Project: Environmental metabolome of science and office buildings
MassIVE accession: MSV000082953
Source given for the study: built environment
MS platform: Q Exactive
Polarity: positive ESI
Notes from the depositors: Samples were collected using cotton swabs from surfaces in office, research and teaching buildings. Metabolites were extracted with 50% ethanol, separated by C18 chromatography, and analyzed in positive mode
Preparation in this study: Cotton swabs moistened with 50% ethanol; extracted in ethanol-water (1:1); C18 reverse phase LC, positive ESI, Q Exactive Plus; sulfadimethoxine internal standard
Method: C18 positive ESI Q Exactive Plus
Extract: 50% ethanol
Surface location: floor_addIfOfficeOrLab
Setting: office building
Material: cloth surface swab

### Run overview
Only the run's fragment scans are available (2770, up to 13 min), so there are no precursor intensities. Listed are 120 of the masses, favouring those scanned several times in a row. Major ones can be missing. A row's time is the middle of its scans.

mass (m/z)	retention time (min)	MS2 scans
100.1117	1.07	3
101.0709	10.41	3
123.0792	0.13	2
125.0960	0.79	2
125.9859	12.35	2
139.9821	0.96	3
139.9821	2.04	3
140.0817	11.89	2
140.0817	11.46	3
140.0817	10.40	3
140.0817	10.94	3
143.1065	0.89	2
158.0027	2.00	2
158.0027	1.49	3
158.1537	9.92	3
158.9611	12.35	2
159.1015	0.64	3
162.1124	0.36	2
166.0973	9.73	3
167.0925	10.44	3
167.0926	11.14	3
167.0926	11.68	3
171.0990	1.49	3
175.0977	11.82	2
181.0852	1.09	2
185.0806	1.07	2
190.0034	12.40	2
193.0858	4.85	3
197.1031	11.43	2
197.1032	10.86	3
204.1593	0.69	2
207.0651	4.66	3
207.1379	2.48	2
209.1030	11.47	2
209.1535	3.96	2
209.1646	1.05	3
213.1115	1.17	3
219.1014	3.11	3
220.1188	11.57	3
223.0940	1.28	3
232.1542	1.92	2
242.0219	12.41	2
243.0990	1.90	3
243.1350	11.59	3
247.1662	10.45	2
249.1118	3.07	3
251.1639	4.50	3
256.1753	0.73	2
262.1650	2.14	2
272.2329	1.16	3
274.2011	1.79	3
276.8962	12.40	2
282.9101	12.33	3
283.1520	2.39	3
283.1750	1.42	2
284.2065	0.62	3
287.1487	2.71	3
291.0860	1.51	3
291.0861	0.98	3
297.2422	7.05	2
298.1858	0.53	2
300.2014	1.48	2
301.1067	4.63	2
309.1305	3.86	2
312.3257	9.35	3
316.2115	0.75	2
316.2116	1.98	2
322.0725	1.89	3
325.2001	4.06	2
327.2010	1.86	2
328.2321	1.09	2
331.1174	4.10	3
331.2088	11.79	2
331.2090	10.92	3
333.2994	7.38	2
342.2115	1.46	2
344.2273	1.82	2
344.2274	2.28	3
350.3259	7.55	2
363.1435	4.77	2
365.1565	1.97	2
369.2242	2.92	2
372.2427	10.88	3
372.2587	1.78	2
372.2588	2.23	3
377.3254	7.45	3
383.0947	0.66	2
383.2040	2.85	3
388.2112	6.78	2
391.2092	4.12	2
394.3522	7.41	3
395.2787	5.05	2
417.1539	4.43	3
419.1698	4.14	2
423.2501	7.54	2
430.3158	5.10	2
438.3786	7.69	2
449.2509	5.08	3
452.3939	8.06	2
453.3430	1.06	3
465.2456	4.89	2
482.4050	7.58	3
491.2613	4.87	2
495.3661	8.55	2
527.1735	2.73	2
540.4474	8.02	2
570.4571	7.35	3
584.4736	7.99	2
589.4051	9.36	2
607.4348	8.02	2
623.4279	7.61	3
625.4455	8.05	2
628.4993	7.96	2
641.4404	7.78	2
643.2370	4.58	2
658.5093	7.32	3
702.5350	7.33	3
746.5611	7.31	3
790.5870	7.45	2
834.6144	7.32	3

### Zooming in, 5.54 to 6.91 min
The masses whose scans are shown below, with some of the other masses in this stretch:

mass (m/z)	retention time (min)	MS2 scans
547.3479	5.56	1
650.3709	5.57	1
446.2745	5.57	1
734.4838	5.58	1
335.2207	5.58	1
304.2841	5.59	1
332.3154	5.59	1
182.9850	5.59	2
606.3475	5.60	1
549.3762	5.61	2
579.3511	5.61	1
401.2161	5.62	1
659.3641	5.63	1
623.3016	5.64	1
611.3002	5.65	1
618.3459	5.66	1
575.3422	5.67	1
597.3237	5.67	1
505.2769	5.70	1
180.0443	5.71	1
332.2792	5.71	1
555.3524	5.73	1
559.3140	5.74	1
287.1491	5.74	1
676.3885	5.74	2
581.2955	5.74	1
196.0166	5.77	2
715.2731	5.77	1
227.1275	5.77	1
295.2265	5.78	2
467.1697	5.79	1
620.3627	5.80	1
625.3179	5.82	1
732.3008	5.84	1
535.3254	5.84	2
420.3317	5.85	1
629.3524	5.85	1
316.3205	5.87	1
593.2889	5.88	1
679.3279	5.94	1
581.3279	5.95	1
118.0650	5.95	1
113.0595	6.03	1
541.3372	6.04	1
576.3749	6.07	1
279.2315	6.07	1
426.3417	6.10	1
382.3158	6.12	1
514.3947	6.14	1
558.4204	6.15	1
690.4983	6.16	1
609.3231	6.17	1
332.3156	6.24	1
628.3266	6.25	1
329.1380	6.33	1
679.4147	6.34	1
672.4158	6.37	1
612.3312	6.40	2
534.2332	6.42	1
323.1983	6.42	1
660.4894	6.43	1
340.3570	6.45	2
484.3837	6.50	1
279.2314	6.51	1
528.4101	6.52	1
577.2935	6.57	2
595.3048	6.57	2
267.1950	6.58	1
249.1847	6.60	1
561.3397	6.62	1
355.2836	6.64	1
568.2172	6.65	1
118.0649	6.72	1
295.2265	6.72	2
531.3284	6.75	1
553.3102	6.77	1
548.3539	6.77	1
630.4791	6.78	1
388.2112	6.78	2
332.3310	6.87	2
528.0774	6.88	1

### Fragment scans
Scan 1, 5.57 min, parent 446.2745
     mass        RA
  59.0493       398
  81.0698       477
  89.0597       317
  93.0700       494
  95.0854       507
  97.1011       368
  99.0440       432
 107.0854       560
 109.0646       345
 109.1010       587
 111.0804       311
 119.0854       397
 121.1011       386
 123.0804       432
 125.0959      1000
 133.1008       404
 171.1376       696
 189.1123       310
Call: C22H40NO8+; most likely C22H36O8 as [M+NH4]+. No structure assigned. (p = 0.73).
Peak assignments: m/z 189.1123 C9H17O4+; m/z 171.1376 C10H19O2+; m/z 133.1008 C10H13+; m/z 125.0959 C8H13O+; m/z 123.0804 C8H11O+; m/z 121.1011 C9H13+; m/z 119.0854 C9H11+; m/z 111.0804 C7H11O+; m/z 109.1010 C8H13+; m/z 109.0646 C7H9O+; m/z 107.0854 C8H11+; m/z 99.0440 C5H7O2+; m/z 97.1011 C7H13+; m/z 95.0854 C7H11+; m/z 93.0700 C7H9+; m/z 89.0597 C4H9O2+; m/z 81.0698 C6H9+; m/z 59.0493 C3H7O+

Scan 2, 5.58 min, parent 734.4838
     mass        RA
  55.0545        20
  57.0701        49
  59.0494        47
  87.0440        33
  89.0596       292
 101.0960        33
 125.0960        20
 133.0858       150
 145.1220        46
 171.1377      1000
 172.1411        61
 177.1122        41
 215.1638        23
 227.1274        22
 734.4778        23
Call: Ranked ion formulas (unconfirmed): C41H68NO10+ 0.72. Under C41H68NO10+: assigned product ions: 171.1377 C10H19O2+, 145.1220 C8H17O2+, 59.0494 C3H7O+, 57.0701 C4H9+.

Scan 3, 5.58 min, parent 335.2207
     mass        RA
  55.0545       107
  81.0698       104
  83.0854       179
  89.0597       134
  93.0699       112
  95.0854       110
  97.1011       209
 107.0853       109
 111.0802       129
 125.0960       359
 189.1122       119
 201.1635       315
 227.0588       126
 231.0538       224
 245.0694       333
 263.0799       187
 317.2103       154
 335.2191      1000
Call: Losses from the precursor: H2O to 317.2103. Fragments with one fitting formula: 125.0960 C8H13O+, 111.0802 C7H11O+, 107.0853 C8H11+, 97.1011 C7H13+, 95.0854 C7H11+, 93.0699 C7H9+, 89.0597 C4H9O2+, 83.0854 C6H11+, 81.0698 C6H9+, 55.0545 C4H7+. Possible markers: 89.0597 (polyethylene glycol unit).

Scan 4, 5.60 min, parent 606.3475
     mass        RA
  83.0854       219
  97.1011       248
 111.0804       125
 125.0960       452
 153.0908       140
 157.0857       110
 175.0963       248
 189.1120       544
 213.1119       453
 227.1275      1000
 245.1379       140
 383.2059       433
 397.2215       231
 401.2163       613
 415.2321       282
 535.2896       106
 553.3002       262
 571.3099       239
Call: Best ion formula, uncertain: C29H52NO12+.
Peak assignments: m/z 571.3099 C29H47O11+; m/z 553.3002 C29H45O10+; m/z 535.2896 C29H43O9+; m/z 415.2321 C21H35O8+; m/z 401.2163 C20H33O8+; m/z 397.2215 C21H33O7+; m/z 383.2059 C20H31O7+; m/z 245.1379 C12H21O5+; m/z 227.1275 C12H19O4+; m/z 213.1119 C11H17O4+; m/z 189.1120 C9H17O4+; m/z 175.0963 C8H15O4+; m/z 157.0857 C8H13O3+; m/z 153.0908 C9H13O2+; m/z 125.0960 C8H13O+; m/z 111.0804 C7H11O+; m/z 97.1011 C7H13+; m/z 83.0854 C6H11+

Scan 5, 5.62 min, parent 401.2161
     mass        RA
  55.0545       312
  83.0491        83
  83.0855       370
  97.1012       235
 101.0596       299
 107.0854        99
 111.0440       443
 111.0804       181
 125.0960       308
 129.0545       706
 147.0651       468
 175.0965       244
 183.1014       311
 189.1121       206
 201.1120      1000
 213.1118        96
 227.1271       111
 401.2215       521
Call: Possibly a dimer of the ion at 201.1120. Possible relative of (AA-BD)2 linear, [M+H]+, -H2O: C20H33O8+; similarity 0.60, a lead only. Ranked ion formulas (unconfirmed): C20H33O8+ 0.89. Top candidate: [M+H]+ of C20H32O8. Under C20H33O8+: assigned product ions: 227.1271 C12H19O4+, 213.1118 C11H17O4+, 201.1120 C10H17O4+, 189.1121 C9H17O4+, 183.1014 C10H15O3+, 175.0965 C8H15O4+, 147.0651 C6H11O4+, 129.0545 C6H9O3+, 125.0960 C8H13O+, 111.0804 C7H11O+, 111.0440 C6H7O2+, 107.0854 C8H11+, 101.0596 C5H9O2+, 97.1012 C7H13+, 83.0855 C6H11+, 83.0491 C5H7O+, 55.0545 C4H7+.

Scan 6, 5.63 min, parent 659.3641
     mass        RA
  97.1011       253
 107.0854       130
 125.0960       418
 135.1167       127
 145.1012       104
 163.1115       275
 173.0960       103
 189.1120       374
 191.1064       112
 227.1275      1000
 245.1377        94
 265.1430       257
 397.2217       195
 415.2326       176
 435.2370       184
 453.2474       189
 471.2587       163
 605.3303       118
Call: Ranked ion formulas (unconfirmed): C33H55O13+ 0.56. Top candidate: [M+H]+ of C33H54O13. Under C33H55O13+: peaks explained: 605.3303 C33H49O10+, 471.2587 C24H39O9+, 453.2474 C24H37O8+, 435.2370 C24H35O7+, 415.2326 C21H35O8+, 397.2217 C21H33O7+, 265.1430 C15H21O4+, 245.1377 C12H21O5+, 227.1275 C12H19O4+, 191.1064 C12H15O2+, 189.1120 C9H17O4+, 173.0960 C12H13O+, 163.1115 C11H15O+, 145.1012 C11H13+, 135.1167 C10H15+, 125.0960 C8H13O+, 107.0854 C8H11+, 97.1011 C7H13+.

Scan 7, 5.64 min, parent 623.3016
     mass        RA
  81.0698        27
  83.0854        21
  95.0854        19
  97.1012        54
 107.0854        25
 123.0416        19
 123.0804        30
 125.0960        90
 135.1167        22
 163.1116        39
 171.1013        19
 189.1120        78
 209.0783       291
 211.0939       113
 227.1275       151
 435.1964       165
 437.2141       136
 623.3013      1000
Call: Best ion formula, uncertain: C30H48NaO12+. (p = 0.58).
Peak assignments: m/z 623.3013 C30H48NaO12+ precursor; m/z 437.2141 C21H34NaO8+; m/z 227.1275 C12H19O4+; m/z 211.0939 C9H16NaO4+; m/z 209.0783 C9H14NaO4+; m/z 189.1120 C9H17O4+; m/z 171.1013 C9H15O3+; m/z 163.1116 C11H15O+; m/z 135.1167 C10H15+; m/z 125.0960 C8H13O+; m/z 123.0804 C8H11O+; m/z 123.0416 C5H8NaO2+; m/z 107.0854 C8H11+; m/z 97.1012 C7H13+; m/z 95.0854 C7H11+; m/z 83.0854 C6H11+; m/z 81.0698 C6H9+

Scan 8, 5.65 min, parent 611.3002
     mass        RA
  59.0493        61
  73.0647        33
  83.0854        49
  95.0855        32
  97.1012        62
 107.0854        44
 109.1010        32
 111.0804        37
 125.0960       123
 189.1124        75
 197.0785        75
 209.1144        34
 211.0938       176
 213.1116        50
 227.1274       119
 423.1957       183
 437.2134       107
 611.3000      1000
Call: Best ion formula, uncertain: C29H48NaO12+. (p = 0.88).
Peak assignments: m/z 611.3000 C29H48NaO12+ precursor; m/z 437.2134 C21H34NaO8+; m/z 227.1274 C12H19O4+; m/z 213.1116 C11H17O4+; m/z 211.0938 C9H16NaO4+; m/z 209.1144 C10H18NaO3+; m/z 197.0785 C8H14NaO4+; m/z 189.1124 C9H17O4+; m/z 125.0960 C8H13O+; m/z 111.0804 C7H11O+; m/z 109.1010 C8H13+; m/z 107.0854 C8H11+; m/z 97.1012 C7H13+; m/z 95.0855 C7H11+; m/z 83.0854 C6H11+; m/z 73.0647 C4H9O+; m/z 59.0493 C3H7O+

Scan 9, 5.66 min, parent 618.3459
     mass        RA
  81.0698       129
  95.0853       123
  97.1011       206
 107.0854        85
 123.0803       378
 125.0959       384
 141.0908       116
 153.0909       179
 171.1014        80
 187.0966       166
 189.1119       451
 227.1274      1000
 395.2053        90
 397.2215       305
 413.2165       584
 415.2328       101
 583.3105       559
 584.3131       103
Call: Ranked ion formulas (unconfirmed): C30H52NO12+ 0.20. Fragments with one fitting formula: 171.1014 C9H15O3+, 141.0908 C8H13O2+, 125.0959 C8H13O+, 123.0803 C8H11O+, 107.0854 C8H11+, 97.1011 C7H13+, 95.0853 C7H11+, 81.0698 C6H9+.

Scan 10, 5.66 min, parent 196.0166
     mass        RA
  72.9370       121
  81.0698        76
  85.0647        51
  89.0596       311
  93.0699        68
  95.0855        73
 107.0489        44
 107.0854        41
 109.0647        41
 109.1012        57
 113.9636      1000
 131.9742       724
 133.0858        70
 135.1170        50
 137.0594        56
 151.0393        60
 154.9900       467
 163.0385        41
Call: Likely iron adduct ion: FeC6H10N3O+. (p = 0.60)

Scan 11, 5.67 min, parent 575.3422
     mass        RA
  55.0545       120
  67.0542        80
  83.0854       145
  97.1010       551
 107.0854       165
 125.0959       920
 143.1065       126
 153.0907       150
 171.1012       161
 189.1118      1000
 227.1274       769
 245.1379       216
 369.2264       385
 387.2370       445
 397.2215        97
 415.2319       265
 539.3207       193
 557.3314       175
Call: Best ion formula, uncertain: C29H51O11+.
Peak assignments: m/z 557.3314 C29H49O10+; m/z 539.3207 C29H47O9+; m/z 415.2319 C21H35O8+; m/z 397.2215 C21H33O7+; m/z 387.2370 C20H35O7+; m/z 369.2264 C20H33O6+; m/z 245.1379 C12H21O5+; m/z 227.1274 C12H19O4+; m/z 189.1118 C9H17O4+; m/z 171.1012 C9H15O3+; m/z 153.0907 C9H13O2+; m/z 143.1065 C8H15O2+; m/z 125.0959 C8H13O+; m/z 107.0854 C8H11+; m/z 97.1010 C7H13+; m/z 83.0854 C6H11+; m/z 67.0542 C5H7+; m/z 55.0545 C4H7+

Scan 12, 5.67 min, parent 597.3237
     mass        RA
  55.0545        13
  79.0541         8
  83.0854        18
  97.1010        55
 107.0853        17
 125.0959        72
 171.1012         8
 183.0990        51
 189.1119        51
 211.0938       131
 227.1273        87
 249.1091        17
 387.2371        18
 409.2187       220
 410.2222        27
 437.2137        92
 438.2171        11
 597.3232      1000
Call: Best ion formula, uncertain: C29H50NaO11+.
Peak assignments: m/z 597.3232 C29H50NaO11+ precursor; m/z 437.2137 C21H34NaO8+; m/z 409.2187 C20H34NaO7+; m/z 387.2371 C20H35O7+; m/z 249.1091 C12H18NaO4+; m/z 227.1273 C12H19O4+; m/z 211.0938 C9H16NaO4+; m/z 189.1119 C9H17O4+; m/z 183.0990 C8H16NaO3+; m/z 125.0959 C8H13O+; m/z 107.0853 C8H11+; m/z 97.1010 C7H13+; m/z 83.0854 C6H11+; m/z 55.0545 C4H7+

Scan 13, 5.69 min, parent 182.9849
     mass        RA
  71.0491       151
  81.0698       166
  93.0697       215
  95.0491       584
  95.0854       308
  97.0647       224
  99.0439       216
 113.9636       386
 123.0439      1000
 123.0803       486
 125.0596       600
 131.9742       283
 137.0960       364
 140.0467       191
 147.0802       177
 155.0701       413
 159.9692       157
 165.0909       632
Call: Likely iron adduct ion: FeC5H7N2O2+. A better scan would help confirm this. (p = 0.92)

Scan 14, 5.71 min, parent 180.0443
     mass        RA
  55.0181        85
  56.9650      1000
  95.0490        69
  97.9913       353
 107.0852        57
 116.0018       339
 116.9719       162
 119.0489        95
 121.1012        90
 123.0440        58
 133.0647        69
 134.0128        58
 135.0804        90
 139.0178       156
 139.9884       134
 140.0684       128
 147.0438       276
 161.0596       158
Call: Fragments with one fitting formula: 55.0181 C3H3O+.

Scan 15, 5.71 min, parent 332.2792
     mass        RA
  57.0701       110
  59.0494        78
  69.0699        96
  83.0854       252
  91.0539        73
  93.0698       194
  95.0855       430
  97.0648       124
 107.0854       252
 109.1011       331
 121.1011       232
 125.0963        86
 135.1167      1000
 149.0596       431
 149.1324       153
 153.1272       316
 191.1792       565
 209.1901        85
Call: C18H38NO4+; most likely C18H34O4 as [M+NH4]+. No structure assigned. (p = 0.87).
Structure candidates for C18H34O4 [M+NH4]+, most likely first: 0.15 CC(C)CC(C)(C#CC(C)(CC(C)C)OCCO)OCCO; 0.85 none of these
Peak assignments: m/z 153.1272 C10H17O+; m/z 149.1324 C11H17+; m/z 135.1167 C10H15+; m/z 125.0963 C8H13O+; m/z 121.1011 C9H13+; m/z 109.1011 C8H13+; m/z 107.0854 C8H11+; m/z 97.0648 C6H9O+; m/z 95.0855 C7H11+; m/z 93.0698 C7H9+; m/z 91.0539 C7H7+; m/z 83.0854 C6H11+; m/z 69.0699 C5H9+; m/z 59.0494 C3H7O+; m/z 57.0701 C4H9+

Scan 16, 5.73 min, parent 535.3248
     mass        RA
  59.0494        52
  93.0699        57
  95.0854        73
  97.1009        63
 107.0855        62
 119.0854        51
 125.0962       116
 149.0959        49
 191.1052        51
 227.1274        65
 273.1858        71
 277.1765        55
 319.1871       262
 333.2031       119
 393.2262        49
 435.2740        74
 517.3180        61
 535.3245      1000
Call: Ranked ion formulas (unconfirmed): C28H48NaO8+ 0.09. Fragments with one fitting formula: 149.0959 C10H13O+, 125.0962 C8H13O+, 119.0854 C9H11+, 107.0855 C8H11+, 97.1009 C7H13+, 95.0854 C7H11+, 93.0699 C7H9+, 59.0494 C3H7O+.

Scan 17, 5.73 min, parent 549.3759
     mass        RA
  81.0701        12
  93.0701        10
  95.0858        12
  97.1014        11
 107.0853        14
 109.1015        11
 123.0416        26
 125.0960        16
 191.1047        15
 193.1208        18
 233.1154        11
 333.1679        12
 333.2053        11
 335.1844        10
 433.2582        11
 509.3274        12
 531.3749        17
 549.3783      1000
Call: Best ion formula, uncertain: C30H54NaO7+. Another ion of the same compound would help confirm this. (p = 0.72).
Peak assignments: m/z 549.3783 C30H54NaO7+ precursor; m/z 333.1679 C17H26NaO5+; m/z 233.1154 C12H18NaO3+; m/z 191.1047 C10H16NaO2+; m/z 125.0960 C8H13O+; m/z 123.0416 C5H8NaO2+; m/z 109.1015 C8H13+; m/z 107.0853 C8H11+; m/z 97.1014 C7H13+; m/z 95.0858 C7H11+; m/z 93.0701 C7H9+; m/z 81.0701 C6H9+

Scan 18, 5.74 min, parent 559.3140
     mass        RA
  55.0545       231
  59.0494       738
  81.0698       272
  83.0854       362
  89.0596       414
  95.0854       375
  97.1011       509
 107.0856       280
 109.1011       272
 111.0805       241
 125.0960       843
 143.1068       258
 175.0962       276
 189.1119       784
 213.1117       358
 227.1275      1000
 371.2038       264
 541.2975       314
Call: Ranked ion formulas (unconfirmed): C25H51O11S+ 0.24. Fragments with one fitting formula: 143.1068 C8H15O2+, 125.0960 C8H13O+, 111.0805 C7H11O+, 109.1011 C8H13+, 107.0856 C8H11+, 97.1011 C7H13+, 95.0854 C7H11+, 89.0596 C4H9O2+, 83.0854 C6H11+, 81.0698 C6H9+, 59.0494 C3H7O+, 55.0545 C4H7+. Possible markers: 89.0596 (polyethylene glycol unit).

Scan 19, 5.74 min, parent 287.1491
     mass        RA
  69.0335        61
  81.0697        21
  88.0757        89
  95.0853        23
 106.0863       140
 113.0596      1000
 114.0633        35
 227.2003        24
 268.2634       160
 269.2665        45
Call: Tentatively C=C(C)C(=O)OCCOCCOCCOC(=O)C(=C)C (C14H22O6, [M+H]+). (p = 0.64).
Structure candidates for C14H22O6 [M+H]+, most likely first: 0.64 C=C(C)C(=O)OCCOCCOCCOC(=O)C(=C)C; 0.36 none of these
Peak assignments: m/z 113.0596 C6H9O2+; m/z 69.0335 C4H5O+

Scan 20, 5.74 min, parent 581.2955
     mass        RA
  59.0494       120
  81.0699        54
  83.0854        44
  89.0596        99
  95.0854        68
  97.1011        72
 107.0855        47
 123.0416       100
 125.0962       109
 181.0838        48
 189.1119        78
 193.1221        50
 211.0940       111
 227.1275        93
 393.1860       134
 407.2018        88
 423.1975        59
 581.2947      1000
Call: Fragments with one fitting formula: 125.0962 C8H13O+, 107.0855 C8H11+, 97.1011 C7H13+, 95.0854 C7H11+, 89.0596 C4H9O2+, 83.0854 C6H11+, 81.0699 C6H9+, 59.0494 C3H7O+. Possible markers: 89.0596 (polyethylene glycol unit).

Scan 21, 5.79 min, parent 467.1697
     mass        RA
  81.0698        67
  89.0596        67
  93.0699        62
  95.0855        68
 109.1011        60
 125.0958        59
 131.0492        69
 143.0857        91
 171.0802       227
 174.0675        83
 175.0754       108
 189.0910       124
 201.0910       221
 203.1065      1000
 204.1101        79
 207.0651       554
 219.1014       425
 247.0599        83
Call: The ion is best explained as C26H27O8+.
Peak assignments: m/z 247.0599 C13H11O5+; m/z 219.1014 C13H15O3+; m/z 207.0651 C11H11O4+; m/z 203.1065 C13H15O2+; m/z 201.0910 C13H13O2+; m/z 189.0910 C12H13O2+; m/z 175.0754 C11H11O2+; m/z 171.0802 C12H11O+; m/z 143.0857 C11H11+; m/z 131.0492 C9H7O+; m/z 125.0958 C8H13O+; m/z 109.1011 C8H13+; m/z 95.0855 C7H11+; m/z 93.0699 C7H9+; m/z 89.0596 C4H9O2+; m/z 81.0698 C6H9+

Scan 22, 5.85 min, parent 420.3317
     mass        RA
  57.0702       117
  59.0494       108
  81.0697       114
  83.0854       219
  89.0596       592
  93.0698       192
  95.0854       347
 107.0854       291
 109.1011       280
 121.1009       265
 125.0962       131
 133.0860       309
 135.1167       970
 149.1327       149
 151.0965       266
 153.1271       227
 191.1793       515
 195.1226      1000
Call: C22H46NO6+; most likely C22H42O6 as [M+NH4]+. No structure assigned. (p = 0.90).
Peak assignments: m/z 195.1226 C8H19O5+; m/z 191.1793 C14H23+; m/z 153.1271 C10H17O+; m/z 151.0965 C6H15O4+; m/z 149.1327 C11H17+; m/z 135.1167 C10H15+; m/z 125.0962 C8H13O+; m/z 121.1009 C9H13+; m/z 109.1011 C8H13+; m/z 107.0854 C8H11+; m/z 95.0854 C7H11+; m/z 93.0698 C7H9+; m/z 83.0854 C6H11+; m/z 81.0697 C6H9+; m/z 59.0494 C3H7O+; m/z 57.0702 C4H9+

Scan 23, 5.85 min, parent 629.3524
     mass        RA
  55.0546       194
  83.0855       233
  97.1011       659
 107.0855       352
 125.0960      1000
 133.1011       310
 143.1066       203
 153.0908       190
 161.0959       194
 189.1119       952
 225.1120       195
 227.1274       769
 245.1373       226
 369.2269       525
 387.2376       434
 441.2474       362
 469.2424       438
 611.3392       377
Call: Ion C32H53O12+; neutral C32H52O12, RDBE 7; structure open.
Peak assignments: m/z 469.2424 C24H37O9+; m/z 441.2474 C23H37O8+; m/z 387.2376 C20H35O7+; m/z 369.2269 C20H33O6+; m/z 245.1373 C12H21O5+; m/z 227.1274 C12H19O4+; m/z 225.1120 C12H17O4+; m/z 189.1119 C9H17O4+; m/z 161.0959 C11H13O+; m/z 153.0908 C9H13O2+; m/z 143.1066 C8H15O2+; m/z 133.1011 C10H13+; m/z 125.0960 C8H13O+; m/z 107.0855 C8H11+; m/z 97.1011 C7H13+; m/z 83.0855 C6H11+; m/z 55.0546 C4H7+

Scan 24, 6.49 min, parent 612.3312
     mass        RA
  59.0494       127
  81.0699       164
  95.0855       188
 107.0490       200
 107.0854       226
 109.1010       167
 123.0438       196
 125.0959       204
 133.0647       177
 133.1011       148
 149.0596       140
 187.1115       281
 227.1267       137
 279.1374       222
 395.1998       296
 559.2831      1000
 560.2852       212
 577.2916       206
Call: C38H46NO6+; most likely C38H42O6 as [M+NH4]+. No structure assigned. (p = 0.91).
Peak assignments: m/z 559.2831 C38H39O4+; m/z 395.1998 C28H27O2+; m/z 279.1374 C19H19O2+; m/z 227.1267 C12H19O4+; m/z 187.1115 C13H15O+; m/z 149.0596 C9H9O2+; m/z 133.1011 C10H13+; m/z 133.0647 C9H9O+; m/z 125.0959 C8H13O+; m/z 123.0438 C7H7O2+; m/z 109.1010 C8H13+; m/z 107.0854 C8H11+; m/z 107.0490 C7H7O+; m/z 95.0855 C7H11+; m/z 81.0699 C6H9+; m/z 59.0494 C3H7O+

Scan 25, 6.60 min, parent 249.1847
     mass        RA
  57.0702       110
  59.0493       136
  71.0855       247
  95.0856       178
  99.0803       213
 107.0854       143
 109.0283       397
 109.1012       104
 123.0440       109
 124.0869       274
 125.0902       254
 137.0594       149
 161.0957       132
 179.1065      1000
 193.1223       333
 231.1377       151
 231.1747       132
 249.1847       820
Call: Ion formula C16H25O2+; adduct and structure open. (p = 0.99).
Peak assignments: m/z 249.1847 C16H25O2+ precursor; m/z 231.1747 C16H23O+; m/z 193.1223 C12H17O2+; m/z 179.1065 C11H15O2+; m/z 161.0957 C11H13O+; m/z 137.0594 C8H9O2+; m/z 123.0440 C7H7O2+; m/z 109.1012 C8H13+; m/z 109.0283 C6H5O2+; m/z 107.0854 C8H11+; m/z 99.0803 C6H11O+; m/z 95.0856 C7H11+; m/z 71.0855 C5H11+; m/z 59.0493 C3H7O+; m/z 57.0702 C4H9+

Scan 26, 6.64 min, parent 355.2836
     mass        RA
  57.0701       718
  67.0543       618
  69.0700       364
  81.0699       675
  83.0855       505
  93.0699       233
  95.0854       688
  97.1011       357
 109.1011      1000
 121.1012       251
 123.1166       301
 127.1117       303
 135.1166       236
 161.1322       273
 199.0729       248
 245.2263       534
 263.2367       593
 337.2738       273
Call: Ion formula C21H39O4+; adduct and structure open. (p = 1.00).
Peak assignments: m/z 337.2738 C21H37O3+; m/z 263.2367 C18H31O+; m/z 245.2263 C18H29+; m/z 161.1322 C12H17+; m/z 135.1166 C10H15+; m/z 127.1117 C8H15O+; m/z 123.1166 C9H15+; m/z 121.1012 C9H13+; m/z 109.1011 C8H13+; m/z 97.1011 C7H13+; m/z 95.0854 C7H11+; m/z 93.0699 C7H9+; m/z 83.0855 C6H11+; m/z 81.0699 C6H9+; m/z 69.0700 C5H9+; m/z 67.0543 C5H7+; m/z 57.0701 C4H9+

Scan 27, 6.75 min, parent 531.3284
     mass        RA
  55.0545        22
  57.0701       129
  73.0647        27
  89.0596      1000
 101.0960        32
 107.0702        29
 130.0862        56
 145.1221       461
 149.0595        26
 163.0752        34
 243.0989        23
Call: Tentatively tris[2-(2-butoxyethoxy)ethyl] phosphate, CCCCOCCOCCOP(=O)(OCCOCCOCCCC)OCCOCCOCCCC (C24H51O10P, [M+H]+). (p = 0.65). Likely class: Organic phosphoric acids and derivatives.
Structure candidates for C24H51O10P [M+H]+, most likely first: 0.65 tris[2-(2-butoxyethoxy)ethyl] phosphate, CCCCOCCOCCOP(=O)(OCCOCCOCCCC)OCCOCCOCCCC; 0.03 CC(C)COCCOCCOP(=O)(OCCOCCOCC(C)C)OCCOCCOCC(C)C (in silico); 0.32 none of these
Peak assignments: m/z 145.1221 C8H17O2+; m/z 89.0596 C4H9O2+; m/z 57.0701 C4H9+

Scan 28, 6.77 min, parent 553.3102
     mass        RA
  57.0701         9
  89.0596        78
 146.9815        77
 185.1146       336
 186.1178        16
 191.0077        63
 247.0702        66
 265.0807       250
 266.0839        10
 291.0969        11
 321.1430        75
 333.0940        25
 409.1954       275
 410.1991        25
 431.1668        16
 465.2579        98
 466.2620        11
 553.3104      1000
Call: Elutes with scan 27, and the two masses fit one molecule, C24H51O10P, as [M+H]+ there and [M+Na]+ here. That would make the ion C24H51NaO10P+.
Structure candidates for C24H51O10P [M+Na]+, most likely first: 0.48 tris[2-(2-butoxyethoxy)ethyl] phosphate, CCCCOCCOCCOP(=O)(OCCOCCOCCCC)OCCOCCOCCCC; 0.03 tris[1-(1-butoxyethoxy)ethyl] phosphate, CCCCOC(C)OC(C)OP(=O)(OC(C)OC(C)OCCCC)OC(C)OC(C)OCCCC; 0.03 CC(C)COCCOCCOP(=O)(OCCOCCOCC(C)C)OCCOCCOCC(C)C (in silico); 0.46 none of these
Peak assignments: m/z 553.3104 C24H51NaO10P+ precursor; m/z 465.2579 C20H43NaO8P+; m/z 409.1954 C16H35NaO8P+; m/z 333.0940 C10H22O10P+; m/z 321.1430 C12H27NaO6P+; m/z 265.0807 C8H19NaO6P+; m/z 247.0702 C8H17NaO5P+; m/z 191.0077 C4H9NaO5P+; m/z 185.1146 C8H18NaO3+; m/z 146.9815 C2H5NaO4P+; m/z 89.0596 C4H9O2+

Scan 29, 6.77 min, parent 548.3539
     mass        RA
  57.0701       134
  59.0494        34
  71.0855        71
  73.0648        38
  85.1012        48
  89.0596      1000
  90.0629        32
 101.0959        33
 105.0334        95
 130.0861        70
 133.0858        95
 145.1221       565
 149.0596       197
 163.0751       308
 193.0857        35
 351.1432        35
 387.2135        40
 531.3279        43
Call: Appears at about the same time as scan 27, and the two masses fit one molecule, C24H51O10P, as [M+H]+ there and [M+NH4]+ here. Going by this scan only: Ranked ion formulas (unconfirmed): C26H50N3O9+ 0.49. Fragments with one fitting formula: 145.1221 C8H17O2+, 133.0858 C6H13O3+, 130.0861 C6H12NO2+, 89.0596 C4H9O2+, 71.0855 C5H11+, 57.0701 C4H9+. Possible markers: 89.0596 (polyethylene glycol unit).

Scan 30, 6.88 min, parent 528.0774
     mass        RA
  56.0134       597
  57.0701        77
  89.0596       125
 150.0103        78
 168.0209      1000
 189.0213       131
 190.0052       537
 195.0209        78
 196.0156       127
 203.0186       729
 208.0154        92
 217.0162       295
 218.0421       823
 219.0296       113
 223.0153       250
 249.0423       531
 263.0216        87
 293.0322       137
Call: C22H17ClF3N3O7, seen as [M+H]+. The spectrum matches Indoxacarb, N(C(=O)OC)(C(=O)N1COC2(C(=O)OC)Cc3cc(Cl)ccc3C2=N1)c1ccc(OC(F)(F)F)cc1 (MSI level 2). Isomers are not excluded.
Peak assignments: m/z 263.0216 C12H8ClN2O3+; m/z 249.0423 C12H10ClN2O2+; m/z 56.0134 C2H2NO+

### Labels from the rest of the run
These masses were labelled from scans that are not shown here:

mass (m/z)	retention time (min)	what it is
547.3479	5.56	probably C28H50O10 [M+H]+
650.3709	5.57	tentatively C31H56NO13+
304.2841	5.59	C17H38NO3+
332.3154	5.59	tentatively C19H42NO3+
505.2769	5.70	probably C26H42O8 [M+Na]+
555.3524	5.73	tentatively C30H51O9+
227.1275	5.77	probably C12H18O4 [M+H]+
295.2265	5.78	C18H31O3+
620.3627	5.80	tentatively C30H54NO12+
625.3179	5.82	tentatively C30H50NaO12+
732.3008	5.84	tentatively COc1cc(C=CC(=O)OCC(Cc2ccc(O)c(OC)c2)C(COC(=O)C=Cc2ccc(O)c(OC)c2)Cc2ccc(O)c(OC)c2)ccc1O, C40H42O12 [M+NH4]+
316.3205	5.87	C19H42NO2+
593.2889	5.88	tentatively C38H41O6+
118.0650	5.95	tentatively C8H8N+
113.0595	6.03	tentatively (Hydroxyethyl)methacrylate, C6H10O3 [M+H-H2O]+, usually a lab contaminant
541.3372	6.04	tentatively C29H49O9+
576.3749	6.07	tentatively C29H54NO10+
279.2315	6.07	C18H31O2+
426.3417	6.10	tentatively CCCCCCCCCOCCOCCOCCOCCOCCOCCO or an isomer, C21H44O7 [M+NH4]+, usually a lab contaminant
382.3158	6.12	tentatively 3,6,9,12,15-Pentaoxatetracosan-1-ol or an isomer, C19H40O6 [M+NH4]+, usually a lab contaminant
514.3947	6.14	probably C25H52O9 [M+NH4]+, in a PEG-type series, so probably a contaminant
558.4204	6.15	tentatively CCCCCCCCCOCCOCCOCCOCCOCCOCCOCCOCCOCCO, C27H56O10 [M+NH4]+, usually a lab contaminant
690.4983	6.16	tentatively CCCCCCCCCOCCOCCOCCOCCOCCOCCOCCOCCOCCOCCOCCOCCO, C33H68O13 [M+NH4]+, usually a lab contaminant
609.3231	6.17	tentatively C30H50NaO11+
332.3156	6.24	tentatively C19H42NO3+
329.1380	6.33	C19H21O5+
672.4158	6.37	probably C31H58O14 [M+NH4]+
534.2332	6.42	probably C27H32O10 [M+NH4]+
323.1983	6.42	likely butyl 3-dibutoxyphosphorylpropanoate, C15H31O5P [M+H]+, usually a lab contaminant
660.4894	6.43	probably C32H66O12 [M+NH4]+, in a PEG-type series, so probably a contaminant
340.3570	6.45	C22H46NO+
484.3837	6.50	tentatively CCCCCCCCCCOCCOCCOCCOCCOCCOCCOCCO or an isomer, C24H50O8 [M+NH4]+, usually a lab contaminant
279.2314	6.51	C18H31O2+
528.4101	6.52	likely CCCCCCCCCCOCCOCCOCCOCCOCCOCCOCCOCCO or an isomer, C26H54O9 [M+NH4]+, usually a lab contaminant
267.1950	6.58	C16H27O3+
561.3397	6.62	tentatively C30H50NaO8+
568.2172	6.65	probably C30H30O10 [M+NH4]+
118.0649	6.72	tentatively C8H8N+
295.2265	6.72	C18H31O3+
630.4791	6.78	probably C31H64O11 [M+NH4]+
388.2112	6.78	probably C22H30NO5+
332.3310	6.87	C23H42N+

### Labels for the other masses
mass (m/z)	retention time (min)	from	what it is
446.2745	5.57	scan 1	probably C22H36O8 [M+NH4]+
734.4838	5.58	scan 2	unknown
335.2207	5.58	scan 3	unknown
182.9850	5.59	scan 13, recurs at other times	probably an iron adduct ion (perhaps background, or a peak's tail)
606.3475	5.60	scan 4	tentatively C29H52NO12+
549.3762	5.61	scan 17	tentatively C30H54NaO7+
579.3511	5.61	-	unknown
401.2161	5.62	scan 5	unknown
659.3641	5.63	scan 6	unknown
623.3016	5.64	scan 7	tentatively C30H48NaO12+
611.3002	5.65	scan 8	tentatively C29H48NaO12+
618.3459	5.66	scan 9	unknown
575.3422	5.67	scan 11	tentatively C29H51O11+
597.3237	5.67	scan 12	tentatively C29H50NaO11+
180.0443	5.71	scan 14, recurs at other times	unknown (perhaps background, or a peak's tail)
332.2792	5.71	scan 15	probably C18H34O4 [M+NH4]+
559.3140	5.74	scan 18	unknown
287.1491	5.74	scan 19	tentatively C=C(C)C(=O)OCCOCCOCCOC(=O)C(=C)C, C14H22O6 [M+H]+, usually a lab contaminant
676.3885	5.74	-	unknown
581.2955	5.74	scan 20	unknown
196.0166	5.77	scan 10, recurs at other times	probably an iron adduct ion (perhaps background, or a peak's tail)
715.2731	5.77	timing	probably [M+H]+ of the molecule that gives 732.3008 (C40H42O12)
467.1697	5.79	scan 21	C26H27O8+
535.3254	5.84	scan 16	unknown
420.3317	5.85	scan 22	probably C22H42O6 [M+NH4]+
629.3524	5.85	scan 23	C32H53O12+
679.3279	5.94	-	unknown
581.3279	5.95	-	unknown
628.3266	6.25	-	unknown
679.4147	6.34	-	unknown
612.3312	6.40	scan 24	probably C38H42O6 [M+NH4]+
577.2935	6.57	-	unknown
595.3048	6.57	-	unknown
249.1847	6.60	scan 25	C16H25O2+
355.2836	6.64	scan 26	C21H39O4+
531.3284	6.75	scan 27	tentatively tris[2-(2-butoxyethoxy)ethyl] phosphate, C24H51O10P [M+H]+, usually a lab contaminant
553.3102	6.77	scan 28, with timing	probably [M+Na]+ of the molecule that gives 531.3284 (tentatively tris[2-(2-butoxyethoxy)ethyl] phosphate), usually a lab contaminant
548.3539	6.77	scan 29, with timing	probably [M+NH4]+ of the molecule that gives 531.3284 (tentatively tris[2-(2-butoxyethoxy)ethyl] phosphate), usually a lab contaminant
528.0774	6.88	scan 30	putatively Indoxacarb, C22H17ClF3N3O7 [M+H]+

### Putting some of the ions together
- At 5.84 min, 2 masses probably come from one molecule, tentatively COc1cc(C=CC(=O)OCC(Cc2ccc(O)c(OC)c2)C(COC(=O)C=Cc2ccc(O)c(OC)c2)Cc2ccc(O)c(OC)c2)ccc1O (C40H42O12): 732.3008 [M+NH4]+ and 715.2731 [M+H]+.
- At 6.75 min, 3 masses probably come from one molecule, tentatively tris[2-(2-butoxyethoxy)ethyl] phosphate (C24H51O10P), usually a lab contaminant: 531.3284 [M+H]+, 553.3102 [M+Na]+ and 548.3539 [M+NH4]+.